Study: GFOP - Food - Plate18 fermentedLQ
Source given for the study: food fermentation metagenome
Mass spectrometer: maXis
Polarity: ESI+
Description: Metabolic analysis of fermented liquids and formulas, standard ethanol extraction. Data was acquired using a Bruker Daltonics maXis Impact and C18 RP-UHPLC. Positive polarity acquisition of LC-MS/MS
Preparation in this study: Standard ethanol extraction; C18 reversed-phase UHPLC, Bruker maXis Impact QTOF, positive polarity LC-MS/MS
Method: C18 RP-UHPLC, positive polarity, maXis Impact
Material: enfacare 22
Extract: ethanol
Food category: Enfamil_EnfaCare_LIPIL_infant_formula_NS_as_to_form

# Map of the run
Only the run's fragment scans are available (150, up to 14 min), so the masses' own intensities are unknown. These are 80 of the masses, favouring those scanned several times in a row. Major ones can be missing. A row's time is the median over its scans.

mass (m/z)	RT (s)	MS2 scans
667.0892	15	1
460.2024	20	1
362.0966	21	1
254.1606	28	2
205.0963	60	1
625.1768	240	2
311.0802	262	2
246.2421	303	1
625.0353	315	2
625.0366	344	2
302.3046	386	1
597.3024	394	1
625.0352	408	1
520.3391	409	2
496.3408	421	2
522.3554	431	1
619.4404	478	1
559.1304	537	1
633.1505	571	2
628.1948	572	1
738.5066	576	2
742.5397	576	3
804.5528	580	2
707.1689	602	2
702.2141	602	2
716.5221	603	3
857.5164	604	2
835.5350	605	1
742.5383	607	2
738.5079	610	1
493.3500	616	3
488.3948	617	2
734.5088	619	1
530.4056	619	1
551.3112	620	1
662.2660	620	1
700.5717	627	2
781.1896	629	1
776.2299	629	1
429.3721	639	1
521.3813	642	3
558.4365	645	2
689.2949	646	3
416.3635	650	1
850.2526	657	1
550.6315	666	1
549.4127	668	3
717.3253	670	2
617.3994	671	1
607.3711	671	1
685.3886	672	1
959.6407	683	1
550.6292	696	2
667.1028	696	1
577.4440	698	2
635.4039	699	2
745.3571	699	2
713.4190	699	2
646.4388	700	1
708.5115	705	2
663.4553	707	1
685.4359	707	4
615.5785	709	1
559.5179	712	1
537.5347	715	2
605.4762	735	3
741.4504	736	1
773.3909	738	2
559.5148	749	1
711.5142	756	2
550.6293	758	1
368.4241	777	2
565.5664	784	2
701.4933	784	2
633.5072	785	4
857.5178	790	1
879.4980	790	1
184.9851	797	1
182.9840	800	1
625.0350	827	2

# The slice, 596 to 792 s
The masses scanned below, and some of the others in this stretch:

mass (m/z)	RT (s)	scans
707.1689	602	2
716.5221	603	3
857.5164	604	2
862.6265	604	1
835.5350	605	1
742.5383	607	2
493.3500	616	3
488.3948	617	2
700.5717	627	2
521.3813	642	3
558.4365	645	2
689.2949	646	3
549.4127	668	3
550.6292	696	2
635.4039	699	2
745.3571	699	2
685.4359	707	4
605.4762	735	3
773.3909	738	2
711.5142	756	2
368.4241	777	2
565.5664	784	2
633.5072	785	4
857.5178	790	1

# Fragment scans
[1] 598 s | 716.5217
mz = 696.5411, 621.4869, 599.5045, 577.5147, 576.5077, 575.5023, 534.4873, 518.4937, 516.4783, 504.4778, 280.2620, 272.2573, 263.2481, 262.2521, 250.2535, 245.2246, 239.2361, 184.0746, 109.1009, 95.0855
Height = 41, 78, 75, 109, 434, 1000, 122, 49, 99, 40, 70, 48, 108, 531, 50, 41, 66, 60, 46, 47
Ion formula C39H75NO8P+; adduct and structure open. Class: Glycerophospholipids.
Annotated peaks:
95.0855 C7H11+
109.1009 C8H13+
184.0746 C12H10NO+
239.2361 C16H31O+
245.2246 C18H29+
250.2535 C17H32N+
262.2521 C18H32N+
272.2573 C16H34NO2+
280.2620 C18H34NO+
504.4778 C33H62NO2+
516.4783 C34H62NO2+
518.4937 C34H64NO2+ loss of C5H11O6P
534.4873 C34H64NO3+ loss of C5H11O5P
575.5023 C37H67O4+ loss of C2H8NO4P
577.5147 C37H69O4+ loss of C2H6NO4P

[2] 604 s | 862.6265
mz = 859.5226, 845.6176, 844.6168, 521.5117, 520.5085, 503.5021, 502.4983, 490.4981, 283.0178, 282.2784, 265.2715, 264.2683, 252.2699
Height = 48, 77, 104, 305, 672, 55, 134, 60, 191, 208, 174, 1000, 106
[M+H]+ of Hex2Cer 18:1;O2/16:0, C46H87NO13; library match, given at the level the spectrum supports. Double-bond positions are not determined.
Annotated peaks:
264.2683 C18H34N+
282.2784 C18H36NO+
490.4981 C33H64NO+
502.4983 C34H64NO+
520.5085 C34H66NO2+
844.6168 C46H86NO12+ loss of H2O

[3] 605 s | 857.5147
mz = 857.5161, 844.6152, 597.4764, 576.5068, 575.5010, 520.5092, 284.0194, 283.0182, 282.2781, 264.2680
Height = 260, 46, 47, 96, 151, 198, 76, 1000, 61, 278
C43H79NaO13P+; most likely C43H79O13P as [M+Na]+. No structure assigned.
Annotated peaks:
283.0182 C6H13NaO9P+
857.5161 C43H79NaO13P+ (precursor)

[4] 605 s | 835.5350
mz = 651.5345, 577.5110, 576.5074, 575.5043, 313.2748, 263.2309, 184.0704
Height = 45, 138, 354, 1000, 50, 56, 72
Appears at about the same time as scan 3, and the two masses fit one molecule, C43H79O13P, as [M+Na]+ there and [M+H]+ here. A weak lead: PI 34:2, C43H79O13P, [M+H]+.
Annotated peaks:
575.5043 C37H67O4+
651.5345 C36H75O9+ loss of C7H5O4P

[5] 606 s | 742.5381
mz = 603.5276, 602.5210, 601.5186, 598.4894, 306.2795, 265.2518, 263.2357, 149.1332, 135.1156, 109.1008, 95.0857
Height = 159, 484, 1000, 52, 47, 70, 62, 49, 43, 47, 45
Lipid: PE 36:3 (C41H76NO8P, [M+H]+).
Annotated peaks:
95.0857 C7H11+
109.1008 C8H13+
135.1156 C10H15+
263.2357 C18H31O+
265.2518 C18H33O+
306.2795 C20H36NO+
598.4894 C35H69NO4P+ loss of C6H8O4
601.5186 C39H69O4+ loss of C2H8NO4P

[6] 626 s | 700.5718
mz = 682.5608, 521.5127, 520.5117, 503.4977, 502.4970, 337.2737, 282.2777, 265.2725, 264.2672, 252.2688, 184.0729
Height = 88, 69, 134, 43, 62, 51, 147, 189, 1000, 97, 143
HexCer 18:1;O2/16:0, C40H77NO8, [M+H]+; hexosylceramide by its class-specific fragments.
Annotated peaks:
252.2688 C17H34N+
264.2672 C18H34N+
282.2777 C18H36NO+
337.2737 C21H37O3+
502.4970 C34H64NO+ loss of C6H14O7
682.5608 C40H76NO7+ loss of H2O

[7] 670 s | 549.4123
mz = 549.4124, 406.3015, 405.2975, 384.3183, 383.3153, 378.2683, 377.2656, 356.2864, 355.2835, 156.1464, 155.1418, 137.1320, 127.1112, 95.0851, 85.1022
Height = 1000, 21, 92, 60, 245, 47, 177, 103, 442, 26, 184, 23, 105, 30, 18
C31H58NaO6+; most likely C31H58O6 as [M+Na]+. No structure assigned.
Annotated peaks:
95.0851 C7H11+
127.1112 C8H15O+
137.1320 C10H17+
155.1418 C10H19O+
355.2835 C21H39O4+ loss of C10H19NaO2
377.2656 C21H38NaO4+ loss of C10H20O2
383.3153 C23H43O4+ loss of C8H15NaO2
405.2975 C23H42NaO4+ loss of C8H16O2
549.4124 C31H58NaO6+ (precursor)

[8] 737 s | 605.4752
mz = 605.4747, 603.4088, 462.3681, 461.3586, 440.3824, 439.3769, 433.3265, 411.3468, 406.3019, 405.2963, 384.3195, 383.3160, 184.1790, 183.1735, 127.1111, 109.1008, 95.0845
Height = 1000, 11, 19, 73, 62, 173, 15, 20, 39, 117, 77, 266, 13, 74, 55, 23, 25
C35H66NaO6+; most likely C35H66O6 as [M+Na]+. No structure assigned. Class: Glycerolipids.
Annotated peaks:
95.0845 C7H11+
109.1008 C8H13+
127.1111 C8H15O+
183.1735 C12H23O+
383.3160 C23H43O4+
405.2963 C23H42NaO4+
411.3468 C25H47O4+ loss of C10H19NaO2
433.3265 C25H46NaO4+ loss of C10H20O2
461.3586 C27H50NaO4+ loss of C8H16O2
605.4747 C35H66NaO6+ (precursor)

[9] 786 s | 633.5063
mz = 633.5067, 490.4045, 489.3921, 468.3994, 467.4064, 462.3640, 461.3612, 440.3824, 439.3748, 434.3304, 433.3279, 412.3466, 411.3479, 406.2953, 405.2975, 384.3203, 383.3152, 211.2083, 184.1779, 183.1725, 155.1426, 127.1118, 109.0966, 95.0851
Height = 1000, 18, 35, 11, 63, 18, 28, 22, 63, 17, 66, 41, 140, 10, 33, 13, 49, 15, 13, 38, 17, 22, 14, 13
C37H70NaO6+; most likely C37H70O6 as [M+Na]+. No structure assigned. Class: Glycerolipids.
Annotated peaks:
95.0851 C7H11+
127.1118 C8H15O+
155.1426 C10H19O+
183.1725 C12H23O+
383.3152 C23H43O4+
405.2975 C23H42NaO4+
411.3479 C25H47O4+
433.3279 C25H46NaO4+
461.3612 C27H50NaO4+ loss of C10H20O2
489.3921 C29H54NaO4+ loss of C8H16O2
633.5067 C37H70NaO6+ (precursor)

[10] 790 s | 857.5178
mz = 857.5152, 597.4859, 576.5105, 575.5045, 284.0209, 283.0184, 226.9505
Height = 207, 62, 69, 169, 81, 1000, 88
C43H79NaO13P+; most likely C43H79O13P as [M+Na]+. No structure assigned. Class: Glycerophospholipids.
Annotated peaks:
575.5045 C37H67O4+
857.5152 C43H79NaO13P+ (precursor)

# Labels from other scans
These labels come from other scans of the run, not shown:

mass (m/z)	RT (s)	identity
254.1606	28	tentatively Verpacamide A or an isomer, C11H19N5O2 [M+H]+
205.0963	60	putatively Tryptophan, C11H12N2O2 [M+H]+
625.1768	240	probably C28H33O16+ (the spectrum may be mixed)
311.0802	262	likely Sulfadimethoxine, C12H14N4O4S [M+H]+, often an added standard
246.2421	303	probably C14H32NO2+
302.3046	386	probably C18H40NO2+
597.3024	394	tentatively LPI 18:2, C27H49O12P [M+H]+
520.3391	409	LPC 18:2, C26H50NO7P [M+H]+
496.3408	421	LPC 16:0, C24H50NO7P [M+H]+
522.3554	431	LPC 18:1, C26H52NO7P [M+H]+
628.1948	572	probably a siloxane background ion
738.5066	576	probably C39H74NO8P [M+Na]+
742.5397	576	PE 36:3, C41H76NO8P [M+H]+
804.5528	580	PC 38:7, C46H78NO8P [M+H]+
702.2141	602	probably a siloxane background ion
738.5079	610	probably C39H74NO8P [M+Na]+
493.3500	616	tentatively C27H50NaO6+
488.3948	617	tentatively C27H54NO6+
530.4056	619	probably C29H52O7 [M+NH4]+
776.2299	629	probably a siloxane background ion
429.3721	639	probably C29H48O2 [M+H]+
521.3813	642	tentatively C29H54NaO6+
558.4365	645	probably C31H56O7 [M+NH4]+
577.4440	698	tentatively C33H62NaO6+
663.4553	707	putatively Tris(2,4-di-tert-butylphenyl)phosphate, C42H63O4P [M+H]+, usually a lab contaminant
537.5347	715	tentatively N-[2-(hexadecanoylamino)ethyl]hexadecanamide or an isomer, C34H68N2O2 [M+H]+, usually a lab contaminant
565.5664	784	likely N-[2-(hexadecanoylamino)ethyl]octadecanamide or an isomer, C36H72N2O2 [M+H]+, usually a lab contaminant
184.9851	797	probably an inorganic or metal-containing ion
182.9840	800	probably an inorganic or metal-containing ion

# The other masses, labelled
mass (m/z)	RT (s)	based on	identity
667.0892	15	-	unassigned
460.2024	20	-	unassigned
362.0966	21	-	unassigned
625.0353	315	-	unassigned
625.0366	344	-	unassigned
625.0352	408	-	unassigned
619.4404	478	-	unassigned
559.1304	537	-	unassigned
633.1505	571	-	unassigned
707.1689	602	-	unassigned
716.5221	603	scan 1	C39H75NO8P+
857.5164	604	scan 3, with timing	probably [M+Na]+ of the molecule that gives 835.5350 (tentatively PI 34:2)
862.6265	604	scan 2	putatively Hex2Cer 18:1;O2/16:0, C46H87NO13 [M+H]+
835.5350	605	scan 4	tentatively PI 34:2, C43H79O13P [M+H]+
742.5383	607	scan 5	PE 36:3, C41H76NO8P [M+H]+
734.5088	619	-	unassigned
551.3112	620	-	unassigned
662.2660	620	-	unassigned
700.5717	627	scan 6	HexCer 18:1;O2/16:0, C40H77NO8 [M+H]+
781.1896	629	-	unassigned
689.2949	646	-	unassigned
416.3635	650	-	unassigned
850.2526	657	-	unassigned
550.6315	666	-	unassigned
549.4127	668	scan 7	probably C31H58O6 [M+Na]+
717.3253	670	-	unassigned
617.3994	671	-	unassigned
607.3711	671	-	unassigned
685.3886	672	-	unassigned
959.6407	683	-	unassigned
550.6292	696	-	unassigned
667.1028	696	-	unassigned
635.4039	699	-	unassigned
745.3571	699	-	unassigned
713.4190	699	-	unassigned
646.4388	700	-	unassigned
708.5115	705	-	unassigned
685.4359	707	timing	probably [M+Na]+ of the molecule that gives 663.4553 (putatively Tris(2,4-di-tert-butylphenyl)phosphate), usually a lab contaminant
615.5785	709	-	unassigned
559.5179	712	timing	probably [M+Na]+ of the molecule that gives 537.5347 (tentatively N-[2-(hexadecanoylamino)ethyl]hexadecanamide or an isomer), usually a lab contaminant
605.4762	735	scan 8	probably C35H66O6 [M+Na]+
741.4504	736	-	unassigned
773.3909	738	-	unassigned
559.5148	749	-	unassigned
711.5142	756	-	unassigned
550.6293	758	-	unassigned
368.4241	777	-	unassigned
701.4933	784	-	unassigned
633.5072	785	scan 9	probably C37H70O6 [M+Na]+
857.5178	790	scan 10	probably C43H79O13P [M+Na]+
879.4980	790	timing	probably [M+2Na-H]+ of the molecule that gives 857.5178 (C43H79O13P)
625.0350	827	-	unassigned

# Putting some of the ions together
- At 605 s, 2 masses probably come from one molecule, tentatively PI 34:2 (C43H79O13P): 835.5350 [M+H]+ and 857.5164 [M+Na]+.
- At 707 s, 2 masses probably come from one molecule, putatively Tris(2,4-di-tert-butylphenyl)phosphate (C42H63O4P), usually a lab contaminant: 663.4553 [M+H]+ and 685.4359 [M+Na]+.
- At 715 s, 2 masses probably come from one molecule, tentatively N-[2-(hexadecanoylamino)ethyl]hexadecanamide or an isomer (C34H68N2O2), usually a lab contaminant: 537.5347 [M+H]+ and 559.5179 [M+Na]+.
- At 790 s, 2 masses probably come from one molecule, C43H79O13P: 857.5178 [M+Na]+ and 879.4980 [M+2Na-H]+.